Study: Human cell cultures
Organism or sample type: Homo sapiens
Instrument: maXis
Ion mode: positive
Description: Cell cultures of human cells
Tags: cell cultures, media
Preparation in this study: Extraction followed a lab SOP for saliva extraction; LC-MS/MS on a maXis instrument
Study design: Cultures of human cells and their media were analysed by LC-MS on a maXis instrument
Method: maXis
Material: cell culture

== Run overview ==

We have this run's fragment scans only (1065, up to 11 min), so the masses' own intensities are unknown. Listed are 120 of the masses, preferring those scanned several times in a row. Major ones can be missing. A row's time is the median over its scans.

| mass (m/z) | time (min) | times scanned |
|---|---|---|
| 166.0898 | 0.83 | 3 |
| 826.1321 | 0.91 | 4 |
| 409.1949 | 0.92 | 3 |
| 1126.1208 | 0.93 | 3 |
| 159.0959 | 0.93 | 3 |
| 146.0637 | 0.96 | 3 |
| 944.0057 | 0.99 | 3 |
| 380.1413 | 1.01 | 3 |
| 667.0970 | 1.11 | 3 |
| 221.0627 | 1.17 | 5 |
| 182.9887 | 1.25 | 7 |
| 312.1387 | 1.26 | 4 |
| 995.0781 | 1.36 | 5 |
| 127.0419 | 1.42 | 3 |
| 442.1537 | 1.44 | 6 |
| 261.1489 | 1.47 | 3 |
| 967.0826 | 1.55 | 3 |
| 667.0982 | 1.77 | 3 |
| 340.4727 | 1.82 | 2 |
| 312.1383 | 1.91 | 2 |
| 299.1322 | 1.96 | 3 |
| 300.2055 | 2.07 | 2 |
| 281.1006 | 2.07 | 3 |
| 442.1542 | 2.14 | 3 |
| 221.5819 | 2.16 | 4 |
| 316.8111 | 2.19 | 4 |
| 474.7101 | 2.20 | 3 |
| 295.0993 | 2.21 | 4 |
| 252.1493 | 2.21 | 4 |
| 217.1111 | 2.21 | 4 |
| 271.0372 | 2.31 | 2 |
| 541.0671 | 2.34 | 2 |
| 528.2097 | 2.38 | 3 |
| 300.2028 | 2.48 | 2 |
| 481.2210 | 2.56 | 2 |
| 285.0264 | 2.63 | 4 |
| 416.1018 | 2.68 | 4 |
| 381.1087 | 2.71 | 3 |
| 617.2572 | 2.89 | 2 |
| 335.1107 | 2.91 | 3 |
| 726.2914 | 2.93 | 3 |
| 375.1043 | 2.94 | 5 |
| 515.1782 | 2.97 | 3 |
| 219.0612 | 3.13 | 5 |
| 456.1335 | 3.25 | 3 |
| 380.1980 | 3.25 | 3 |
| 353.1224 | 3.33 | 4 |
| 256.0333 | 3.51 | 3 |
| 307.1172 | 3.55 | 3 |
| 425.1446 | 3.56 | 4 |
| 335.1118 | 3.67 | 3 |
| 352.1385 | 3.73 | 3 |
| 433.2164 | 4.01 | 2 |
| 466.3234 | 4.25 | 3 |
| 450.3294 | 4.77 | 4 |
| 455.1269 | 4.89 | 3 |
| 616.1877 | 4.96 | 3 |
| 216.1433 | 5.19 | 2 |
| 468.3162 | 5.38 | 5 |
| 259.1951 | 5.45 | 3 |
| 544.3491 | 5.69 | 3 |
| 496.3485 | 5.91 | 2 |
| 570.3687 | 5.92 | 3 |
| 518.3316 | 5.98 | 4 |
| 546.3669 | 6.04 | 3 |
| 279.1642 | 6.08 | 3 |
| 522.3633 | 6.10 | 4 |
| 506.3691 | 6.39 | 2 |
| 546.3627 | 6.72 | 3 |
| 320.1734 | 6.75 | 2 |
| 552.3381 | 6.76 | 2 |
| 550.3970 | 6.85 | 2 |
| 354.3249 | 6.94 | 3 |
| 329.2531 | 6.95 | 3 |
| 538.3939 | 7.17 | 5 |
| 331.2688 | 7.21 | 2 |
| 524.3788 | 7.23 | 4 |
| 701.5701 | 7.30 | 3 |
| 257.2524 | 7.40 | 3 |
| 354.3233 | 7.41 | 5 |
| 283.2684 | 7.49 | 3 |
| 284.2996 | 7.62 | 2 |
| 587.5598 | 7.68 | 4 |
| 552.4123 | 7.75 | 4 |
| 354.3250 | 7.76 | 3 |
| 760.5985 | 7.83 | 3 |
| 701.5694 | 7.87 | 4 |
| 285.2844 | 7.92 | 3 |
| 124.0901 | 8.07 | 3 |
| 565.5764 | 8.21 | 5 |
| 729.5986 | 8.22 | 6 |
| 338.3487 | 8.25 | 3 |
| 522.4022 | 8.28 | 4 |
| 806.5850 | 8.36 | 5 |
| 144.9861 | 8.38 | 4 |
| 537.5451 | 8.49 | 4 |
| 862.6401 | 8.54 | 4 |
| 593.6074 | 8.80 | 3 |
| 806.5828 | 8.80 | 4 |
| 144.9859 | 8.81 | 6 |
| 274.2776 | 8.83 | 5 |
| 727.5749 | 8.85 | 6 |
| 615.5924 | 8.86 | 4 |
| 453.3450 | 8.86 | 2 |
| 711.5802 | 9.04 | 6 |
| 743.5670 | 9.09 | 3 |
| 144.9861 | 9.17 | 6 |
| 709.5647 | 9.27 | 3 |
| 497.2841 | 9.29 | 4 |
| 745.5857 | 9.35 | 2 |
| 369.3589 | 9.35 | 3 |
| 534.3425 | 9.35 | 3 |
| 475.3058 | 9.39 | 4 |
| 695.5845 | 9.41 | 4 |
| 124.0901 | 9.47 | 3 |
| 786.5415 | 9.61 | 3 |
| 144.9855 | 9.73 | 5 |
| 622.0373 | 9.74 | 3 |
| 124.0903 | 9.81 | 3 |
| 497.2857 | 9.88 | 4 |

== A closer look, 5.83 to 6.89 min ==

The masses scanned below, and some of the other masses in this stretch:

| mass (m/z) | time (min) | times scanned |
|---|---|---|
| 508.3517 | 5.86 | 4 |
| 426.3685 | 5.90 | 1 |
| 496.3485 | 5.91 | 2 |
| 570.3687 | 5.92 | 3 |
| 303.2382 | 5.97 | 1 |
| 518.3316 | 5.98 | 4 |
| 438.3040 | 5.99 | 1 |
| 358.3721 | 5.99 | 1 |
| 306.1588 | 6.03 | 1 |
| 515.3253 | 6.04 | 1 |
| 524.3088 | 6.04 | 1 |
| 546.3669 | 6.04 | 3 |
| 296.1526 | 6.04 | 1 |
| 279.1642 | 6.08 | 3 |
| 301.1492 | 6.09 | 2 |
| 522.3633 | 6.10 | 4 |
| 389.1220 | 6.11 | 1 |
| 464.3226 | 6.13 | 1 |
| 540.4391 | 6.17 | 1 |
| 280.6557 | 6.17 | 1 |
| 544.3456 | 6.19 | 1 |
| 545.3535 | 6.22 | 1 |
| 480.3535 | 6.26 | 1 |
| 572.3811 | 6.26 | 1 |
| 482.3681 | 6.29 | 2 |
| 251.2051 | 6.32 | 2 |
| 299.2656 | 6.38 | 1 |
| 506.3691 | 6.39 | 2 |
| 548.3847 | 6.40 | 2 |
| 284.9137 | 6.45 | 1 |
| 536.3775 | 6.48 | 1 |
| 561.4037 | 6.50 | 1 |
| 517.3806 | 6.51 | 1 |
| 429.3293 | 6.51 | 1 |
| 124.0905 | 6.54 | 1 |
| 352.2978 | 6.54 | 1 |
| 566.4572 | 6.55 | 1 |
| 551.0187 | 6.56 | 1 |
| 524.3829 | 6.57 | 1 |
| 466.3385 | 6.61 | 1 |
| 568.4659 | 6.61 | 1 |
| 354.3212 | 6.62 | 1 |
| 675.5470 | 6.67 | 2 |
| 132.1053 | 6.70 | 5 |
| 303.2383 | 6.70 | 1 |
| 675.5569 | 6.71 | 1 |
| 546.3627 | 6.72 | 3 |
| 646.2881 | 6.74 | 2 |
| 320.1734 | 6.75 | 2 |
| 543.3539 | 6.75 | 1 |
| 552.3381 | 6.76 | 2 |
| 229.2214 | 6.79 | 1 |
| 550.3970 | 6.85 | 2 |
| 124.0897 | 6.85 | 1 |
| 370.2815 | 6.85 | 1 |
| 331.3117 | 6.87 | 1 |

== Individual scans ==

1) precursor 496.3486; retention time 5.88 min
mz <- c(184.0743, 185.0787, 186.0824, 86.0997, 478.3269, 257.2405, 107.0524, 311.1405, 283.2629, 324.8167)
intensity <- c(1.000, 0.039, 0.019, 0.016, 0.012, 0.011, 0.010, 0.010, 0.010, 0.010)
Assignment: Ion formula C24H51NO7P+; adduct and structure open. Confidence 0.99. Likely class: Glycerophospholipids.
Peak assignments:
  184.0743: C5H15NO4P+

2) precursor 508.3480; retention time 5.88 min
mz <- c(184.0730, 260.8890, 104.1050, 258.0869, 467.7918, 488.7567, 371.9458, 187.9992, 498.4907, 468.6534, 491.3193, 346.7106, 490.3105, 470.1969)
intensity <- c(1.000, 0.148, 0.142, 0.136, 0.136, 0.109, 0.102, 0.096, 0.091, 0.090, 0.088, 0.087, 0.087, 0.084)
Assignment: Tentatively the lipid LPC 17:1 (C25H50NO7P, [M+H]+). This scan alone may not settle the call. Confidence 0.68.
Peak assignments:
  184.0730: C5H15NO4P+
  491.3193: C25H48O7P+

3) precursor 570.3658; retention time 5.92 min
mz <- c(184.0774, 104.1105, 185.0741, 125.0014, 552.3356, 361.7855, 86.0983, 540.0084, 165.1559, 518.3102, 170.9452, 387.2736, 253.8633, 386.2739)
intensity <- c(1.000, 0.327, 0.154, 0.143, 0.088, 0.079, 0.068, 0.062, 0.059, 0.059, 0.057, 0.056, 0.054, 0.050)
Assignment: Likely formula C30H52NO7P ([M+H]+, ion C30H53NO7P+). Confidence 0.84. Likely class: Glycerophospholipids. This scan alone may not settle the call.
Peak assignments:
  86.0983: C5H12N+
  125.0014: C2H6O4P+
  184.0774: C12H10NO+
  386.2739: C24H36NO3+
  518.3102: C29H45NO5P+

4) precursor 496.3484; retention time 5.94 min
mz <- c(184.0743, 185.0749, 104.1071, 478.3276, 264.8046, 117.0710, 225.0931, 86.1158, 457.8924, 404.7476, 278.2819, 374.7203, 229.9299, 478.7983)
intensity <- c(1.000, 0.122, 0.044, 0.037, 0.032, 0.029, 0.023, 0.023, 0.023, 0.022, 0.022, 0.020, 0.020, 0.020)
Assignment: Ion formula C24H51NO7P+; adduct and structure open. Confidence 0.99. Likely class: Glycerophospholipids.
Peak assignments:
  104.1071: C5H14NO+
  184.0743: C5H15NO4P+

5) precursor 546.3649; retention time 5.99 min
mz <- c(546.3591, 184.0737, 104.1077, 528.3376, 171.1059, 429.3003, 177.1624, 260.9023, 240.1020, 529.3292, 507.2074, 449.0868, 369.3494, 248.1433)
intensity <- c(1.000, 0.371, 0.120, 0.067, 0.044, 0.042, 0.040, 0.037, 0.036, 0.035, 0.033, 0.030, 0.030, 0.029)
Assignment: Tentatively the lipid LPC 20:3 (C28H52NO7P, [M+H]+). This scan alone may not settle the call. Confidence 0.52.
Peak assignments:
  104.1077: C5H14NO+
  184.0737: C5H15NO4P+
  369.3494: C27H45+
  529.3292: C28H50O7P+
  546.3591: C28H53NO7P+ precursor

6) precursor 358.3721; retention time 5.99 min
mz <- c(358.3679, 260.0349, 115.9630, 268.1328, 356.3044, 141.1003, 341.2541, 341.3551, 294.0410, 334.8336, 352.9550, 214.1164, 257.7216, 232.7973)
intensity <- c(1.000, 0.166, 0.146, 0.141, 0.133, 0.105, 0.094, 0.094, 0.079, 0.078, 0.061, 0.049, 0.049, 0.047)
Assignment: Tentative composition C22H48NO2+. This scan alone may not settle the call.

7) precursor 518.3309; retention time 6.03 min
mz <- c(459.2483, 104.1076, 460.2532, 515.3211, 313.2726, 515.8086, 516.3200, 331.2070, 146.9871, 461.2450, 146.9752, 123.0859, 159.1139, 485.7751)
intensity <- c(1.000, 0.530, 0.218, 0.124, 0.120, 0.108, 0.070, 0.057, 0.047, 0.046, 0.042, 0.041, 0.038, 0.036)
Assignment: Tentatively the lipid LPC 16:0 (C24H50NO7P, [M+Na]+). This scan alone may not settle the call. Confidence 0.61.
Peak assignments:
  104.1076: C5H14NO+
  313.2726: C19H37O3+
  459.2483: C21H41NaO7P+

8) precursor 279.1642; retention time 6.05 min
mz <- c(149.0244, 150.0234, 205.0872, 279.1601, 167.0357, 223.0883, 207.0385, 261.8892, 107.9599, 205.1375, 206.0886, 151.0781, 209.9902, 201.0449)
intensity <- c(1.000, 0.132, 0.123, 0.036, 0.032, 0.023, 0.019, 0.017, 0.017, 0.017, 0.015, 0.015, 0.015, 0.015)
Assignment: Likely formula C16H22O4 ([M+H]+, ion C16H23O4+). Confidence 0.93. Likely class: Benzene and substituted derivatives. This scan alone may not settle the call.
Peak assignments:
  149.0244: C8H5O3+
  205.0872: C12H13O3+
  279.1601: C16H23O4+ precursor

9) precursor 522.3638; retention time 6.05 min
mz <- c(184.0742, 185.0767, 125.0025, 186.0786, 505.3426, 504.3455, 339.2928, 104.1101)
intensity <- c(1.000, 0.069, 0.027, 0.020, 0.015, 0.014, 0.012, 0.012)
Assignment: Ion formula C26H53NO7P+; adduct and structure open. Confidence 1.00. Likely class: Glycerophospholipids.
Peak assignments:
  184.0742: C5H15NO4P+

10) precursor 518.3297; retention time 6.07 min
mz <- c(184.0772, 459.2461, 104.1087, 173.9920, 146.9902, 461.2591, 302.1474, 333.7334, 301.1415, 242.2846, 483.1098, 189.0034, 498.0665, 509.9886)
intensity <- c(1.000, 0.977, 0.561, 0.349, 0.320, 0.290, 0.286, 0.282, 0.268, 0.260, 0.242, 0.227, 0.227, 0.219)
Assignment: Ion formula C24H50NNaO7P+; adduct and structure open. Confidence 0.94. Likely class: Glycerophospholipids. This scan alone may not settle the call.
Peak assignments:
  104.1087: C5H14NO+
  173.9920: C3H6NNaO4P+
  184.0772: C12H10NO+
  242.2846: C16H36N+
  301.1415: C11H26O7P+
  302.1474: C12H26NNaO4P+
  459.2461: C21H41NaO7P+

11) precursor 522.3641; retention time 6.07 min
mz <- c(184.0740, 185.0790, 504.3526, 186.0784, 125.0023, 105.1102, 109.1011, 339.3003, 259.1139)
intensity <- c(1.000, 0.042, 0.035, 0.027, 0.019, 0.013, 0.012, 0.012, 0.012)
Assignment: Ion formula C26H53NO7P+; adduct and structure open. Confidence 1.00. Likely class: Glycerophospholipids.
Peak assignments:
  184.0740: C5H15NO4P+

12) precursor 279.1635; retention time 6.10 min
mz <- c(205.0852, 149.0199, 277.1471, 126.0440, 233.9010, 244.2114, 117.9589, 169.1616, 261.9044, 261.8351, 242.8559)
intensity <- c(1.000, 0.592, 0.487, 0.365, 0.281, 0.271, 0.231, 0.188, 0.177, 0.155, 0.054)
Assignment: Ion formula C16H23O4+; adduct and structure open. This scan alone may not settle the call. Much of the strong signal is not assigned to this ion.

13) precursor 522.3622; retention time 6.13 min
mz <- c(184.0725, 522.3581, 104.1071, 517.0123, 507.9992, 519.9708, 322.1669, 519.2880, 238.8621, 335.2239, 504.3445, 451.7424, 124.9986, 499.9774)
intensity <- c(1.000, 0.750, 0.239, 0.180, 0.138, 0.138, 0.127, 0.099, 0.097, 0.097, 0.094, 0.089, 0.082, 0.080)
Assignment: Fragments are those of a lysophosphatidylcholine. Mass fits LPC 18:1, C26H52NO7P, as [M+H]+.
Peak assignments:
  104.1071: C5H14NO+
  124.9986: C2H6O4P+
  184.0725: C5H15NO4P+
  504.3445: C26H51NO6P+
  522.3581: C26H53NO7P+ precursor

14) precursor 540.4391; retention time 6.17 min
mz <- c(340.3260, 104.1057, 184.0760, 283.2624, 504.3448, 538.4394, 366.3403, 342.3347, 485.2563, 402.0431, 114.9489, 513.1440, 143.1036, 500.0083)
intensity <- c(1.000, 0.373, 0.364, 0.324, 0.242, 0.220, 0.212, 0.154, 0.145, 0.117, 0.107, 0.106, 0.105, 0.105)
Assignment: Small ions: 104.1057 C5H14NO+. Ranked ion formulas (unconfirmed): C35H58NO3+ 0.09.

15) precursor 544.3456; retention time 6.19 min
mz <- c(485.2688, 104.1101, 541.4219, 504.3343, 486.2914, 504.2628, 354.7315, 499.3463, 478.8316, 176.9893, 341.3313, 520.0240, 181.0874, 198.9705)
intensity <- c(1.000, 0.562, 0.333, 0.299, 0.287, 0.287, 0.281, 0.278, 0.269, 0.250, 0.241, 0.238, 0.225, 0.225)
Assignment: Tentative composition C26H52NNaO7P+. This scan alone may not settle the call.

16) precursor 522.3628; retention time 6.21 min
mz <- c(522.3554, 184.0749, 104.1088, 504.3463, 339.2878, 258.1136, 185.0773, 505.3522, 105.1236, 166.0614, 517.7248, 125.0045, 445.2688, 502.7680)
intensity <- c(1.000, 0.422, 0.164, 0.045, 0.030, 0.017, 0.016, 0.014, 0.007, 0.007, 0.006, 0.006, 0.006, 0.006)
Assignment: Ion formula C26H53NO7P+; adduct and structure open. Confidence 1.00. Likely class: Glycerophospholipids.
Peak assignments:
  104.1088: C5H14NO+
  339.2878: C21H39O3+
  504.3463: C26H51NO6P+
  522.3554: C26H53NO7P+ precursor

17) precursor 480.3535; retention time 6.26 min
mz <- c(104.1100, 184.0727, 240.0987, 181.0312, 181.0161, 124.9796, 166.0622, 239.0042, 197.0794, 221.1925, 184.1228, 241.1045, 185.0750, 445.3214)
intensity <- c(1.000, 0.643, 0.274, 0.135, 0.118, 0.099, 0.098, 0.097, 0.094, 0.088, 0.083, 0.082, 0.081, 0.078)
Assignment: Ion formula C24H51NO6P+; adduct and structure open. This scan alone may not settle the call.

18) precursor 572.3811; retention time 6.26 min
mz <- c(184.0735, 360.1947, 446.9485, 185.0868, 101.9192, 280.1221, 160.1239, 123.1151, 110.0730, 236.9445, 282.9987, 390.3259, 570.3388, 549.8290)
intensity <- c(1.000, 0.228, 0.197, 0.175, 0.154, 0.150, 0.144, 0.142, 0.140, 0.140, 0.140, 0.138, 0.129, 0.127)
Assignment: Ion formula C30H55NO7P+; adduct and structure open. This scan alone may not settle the call.

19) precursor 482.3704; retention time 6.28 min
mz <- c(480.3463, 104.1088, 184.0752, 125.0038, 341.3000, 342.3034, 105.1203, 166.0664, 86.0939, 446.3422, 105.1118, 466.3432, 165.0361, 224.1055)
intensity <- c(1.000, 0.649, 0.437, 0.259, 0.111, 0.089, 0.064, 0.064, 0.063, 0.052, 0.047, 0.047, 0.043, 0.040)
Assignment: Probably LPC O-16:0, C24H52NO6P, as [M+H]+. Confidence 0.71.
Peak assignments:
  104.1088: C5H14NO+
  342.3034: C20H40NO3+
  446.3422: C24H49NO4P+

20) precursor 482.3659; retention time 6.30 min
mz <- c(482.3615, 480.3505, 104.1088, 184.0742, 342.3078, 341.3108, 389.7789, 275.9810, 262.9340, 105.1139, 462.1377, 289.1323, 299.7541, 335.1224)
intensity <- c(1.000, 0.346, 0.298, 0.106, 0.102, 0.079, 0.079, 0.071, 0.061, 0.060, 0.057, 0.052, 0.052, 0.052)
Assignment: Ion formula C24H53NO6P+; adduct and structure open. This scan alone may not settle the call.

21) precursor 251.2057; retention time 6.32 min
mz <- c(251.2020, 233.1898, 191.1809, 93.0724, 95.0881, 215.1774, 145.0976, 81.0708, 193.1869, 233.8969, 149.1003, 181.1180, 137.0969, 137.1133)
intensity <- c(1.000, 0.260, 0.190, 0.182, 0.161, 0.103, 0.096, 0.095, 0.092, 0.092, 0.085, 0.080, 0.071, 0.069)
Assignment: Unassigned.

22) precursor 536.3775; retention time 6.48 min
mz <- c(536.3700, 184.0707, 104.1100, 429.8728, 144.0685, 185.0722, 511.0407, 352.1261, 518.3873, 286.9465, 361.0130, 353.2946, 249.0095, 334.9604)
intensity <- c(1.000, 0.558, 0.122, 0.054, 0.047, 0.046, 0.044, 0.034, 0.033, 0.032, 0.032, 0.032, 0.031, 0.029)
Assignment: Tentative composition C27H55NO7P+.

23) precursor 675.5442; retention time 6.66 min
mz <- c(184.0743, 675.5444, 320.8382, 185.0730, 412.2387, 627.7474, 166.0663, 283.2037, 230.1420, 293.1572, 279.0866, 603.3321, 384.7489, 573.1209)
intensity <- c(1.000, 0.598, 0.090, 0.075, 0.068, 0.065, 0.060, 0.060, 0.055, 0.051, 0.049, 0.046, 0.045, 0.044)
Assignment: Likely formula C37H75N2O6P ([M+H]+, ion C37H76N2O6P+). Confidence 0.76. Likely class: Sphingolipids.
Peak assignments:
  166.0663: C12H8N+
  184.0743: C5H15NO4P+

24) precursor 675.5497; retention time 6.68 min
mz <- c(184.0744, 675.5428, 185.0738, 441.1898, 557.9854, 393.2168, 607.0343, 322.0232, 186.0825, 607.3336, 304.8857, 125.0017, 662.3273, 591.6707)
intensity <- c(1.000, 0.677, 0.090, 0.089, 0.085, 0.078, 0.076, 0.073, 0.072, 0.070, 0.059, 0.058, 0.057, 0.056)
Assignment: SM 32:1;O2, C37H75N2O6P, [M+H]+; sphingomyelin by its class-specific fragments.
Peak assignments:
  125.0017: C2H6O4P+
  184.0744: C5H15NO4P+
  393.2168: C17H34N2O6P+
  675.5428: C37H76N2O6P+ precursor

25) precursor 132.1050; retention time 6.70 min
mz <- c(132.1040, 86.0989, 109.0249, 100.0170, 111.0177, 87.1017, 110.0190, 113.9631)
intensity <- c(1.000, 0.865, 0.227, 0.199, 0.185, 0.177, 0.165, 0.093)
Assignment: Precursor loses CH2O2 to 86.0989.

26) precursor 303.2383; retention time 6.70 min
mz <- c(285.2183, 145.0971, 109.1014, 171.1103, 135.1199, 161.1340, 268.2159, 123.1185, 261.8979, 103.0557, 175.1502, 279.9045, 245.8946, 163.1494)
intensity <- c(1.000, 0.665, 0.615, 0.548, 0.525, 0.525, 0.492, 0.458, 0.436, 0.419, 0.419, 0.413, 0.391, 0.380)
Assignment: Not annotated.

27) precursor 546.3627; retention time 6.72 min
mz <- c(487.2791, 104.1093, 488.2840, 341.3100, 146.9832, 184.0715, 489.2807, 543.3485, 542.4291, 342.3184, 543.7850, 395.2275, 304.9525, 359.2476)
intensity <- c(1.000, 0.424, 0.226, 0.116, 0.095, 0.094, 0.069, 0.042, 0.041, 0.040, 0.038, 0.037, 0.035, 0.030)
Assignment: Tentatively the lipid LPC 18:0 (C26H54NO7P, [M+Na]+). Confidence 0.52.
Peak assignments:
  487.2791: C23H45NaO7P+

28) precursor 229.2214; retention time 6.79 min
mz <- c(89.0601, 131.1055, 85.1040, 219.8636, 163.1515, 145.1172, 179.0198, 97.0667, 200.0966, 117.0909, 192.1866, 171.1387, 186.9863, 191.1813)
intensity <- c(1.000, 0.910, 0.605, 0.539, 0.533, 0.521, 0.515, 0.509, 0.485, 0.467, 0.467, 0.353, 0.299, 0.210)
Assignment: No annotation.

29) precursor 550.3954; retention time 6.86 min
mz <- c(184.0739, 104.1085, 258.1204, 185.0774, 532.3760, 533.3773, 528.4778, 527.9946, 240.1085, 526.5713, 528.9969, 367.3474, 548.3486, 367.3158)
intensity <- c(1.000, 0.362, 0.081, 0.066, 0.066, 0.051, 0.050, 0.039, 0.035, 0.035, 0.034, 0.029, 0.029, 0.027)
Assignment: Tentatively the lipid LPC 20:1 (C28H56NO7P, [M+H]+). This scan alone may not settle the call. Confidence 0.69.
Peak assignments:
  104.1085: C5H14NO+
  184.0739: C5H15NO4P+
  532.3760: C28H55NO6P+

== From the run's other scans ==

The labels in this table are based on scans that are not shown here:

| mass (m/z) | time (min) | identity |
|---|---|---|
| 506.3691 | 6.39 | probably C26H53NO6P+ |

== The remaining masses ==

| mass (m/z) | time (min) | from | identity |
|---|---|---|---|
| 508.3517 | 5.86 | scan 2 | tentatively LPC 17:1, C25H50NO7P [M+H]+ |
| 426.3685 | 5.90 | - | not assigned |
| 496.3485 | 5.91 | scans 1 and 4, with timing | probably [M+H]+ of the molecule that gives 518.3316 (tentatively LPC 16:0) |
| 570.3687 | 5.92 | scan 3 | probably C30H52NO7P [M+H]+ |
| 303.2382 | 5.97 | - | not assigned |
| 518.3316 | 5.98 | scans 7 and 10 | tentatively LPC 16:0, C24H50NO7P [M+Na]+ |
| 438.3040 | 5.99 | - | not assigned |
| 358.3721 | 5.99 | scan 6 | tentatively C22H48NO2+ |
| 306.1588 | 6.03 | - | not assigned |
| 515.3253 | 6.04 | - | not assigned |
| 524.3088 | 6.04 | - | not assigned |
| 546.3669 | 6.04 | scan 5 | tentatively LPC 20:3, C28H52NO7P [M+H]+ |
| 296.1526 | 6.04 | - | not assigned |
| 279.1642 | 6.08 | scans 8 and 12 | probably C16H22O4 [M+H]+ |
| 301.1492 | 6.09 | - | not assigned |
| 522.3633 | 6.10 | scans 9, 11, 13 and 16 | LPC 18:1, C26H52NO7P [M+H]+ |
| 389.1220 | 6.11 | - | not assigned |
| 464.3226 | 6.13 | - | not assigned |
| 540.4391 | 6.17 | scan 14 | not assigned |
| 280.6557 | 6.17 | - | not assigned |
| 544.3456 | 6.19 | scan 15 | tentatively C26H52NNaO7P+ |
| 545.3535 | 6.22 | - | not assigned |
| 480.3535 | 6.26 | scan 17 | probably C24H51NO6P+ |
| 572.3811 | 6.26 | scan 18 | probably C30H55NO7P+ |
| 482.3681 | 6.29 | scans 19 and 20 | likely LPC O-16:0, C24H52NO6P [M+H]+ |
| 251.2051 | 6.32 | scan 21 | not assigned |
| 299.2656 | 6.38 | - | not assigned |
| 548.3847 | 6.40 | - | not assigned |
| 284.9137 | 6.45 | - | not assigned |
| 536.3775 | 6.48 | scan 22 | tentatively C27H55NO7P+ |
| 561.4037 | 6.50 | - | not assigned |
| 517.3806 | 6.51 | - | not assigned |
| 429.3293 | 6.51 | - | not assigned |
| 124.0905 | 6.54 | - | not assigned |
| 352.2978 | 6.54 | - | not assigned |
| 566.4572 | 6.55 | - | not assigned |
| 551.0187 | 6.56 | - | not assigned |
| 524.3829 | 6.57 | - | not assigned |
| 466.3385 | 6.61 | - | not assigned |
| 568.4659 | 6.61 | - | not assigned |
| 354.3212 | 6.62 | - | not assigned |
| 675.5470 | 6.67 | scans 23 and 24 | SM 32:1;O2, C37H75N2O6P [M+H]+ |
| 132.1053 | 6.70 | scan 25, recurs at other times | not assigned (perhaps background, or a peak's tail) |
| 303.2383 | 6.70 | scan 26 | not assigned |
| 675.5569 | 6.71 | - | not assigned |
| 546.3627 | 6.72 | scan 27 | tentatively LPC 18:0, C26H54NO7P [M+Na]+ |
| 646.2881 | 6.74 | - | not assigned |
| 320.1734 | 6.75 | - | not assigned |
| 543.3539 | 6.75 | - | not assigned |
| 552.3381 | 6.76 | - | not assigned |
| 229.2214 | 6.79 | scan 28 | not assigned |
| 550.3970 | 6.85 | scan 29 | tentatively LPC 20:1, C28H56NO7P [M+H]+ |
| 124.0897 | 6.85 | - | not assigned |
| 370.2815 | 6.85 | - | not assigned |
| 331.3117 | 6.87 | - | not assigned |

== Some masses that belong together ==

- At 5.98 min, 2 masses probably come from one molecule, tentatively LPC 16:0 (C24H50NO7P): 518.3316 [M+Na]+ and 496.3485 [M+H]+.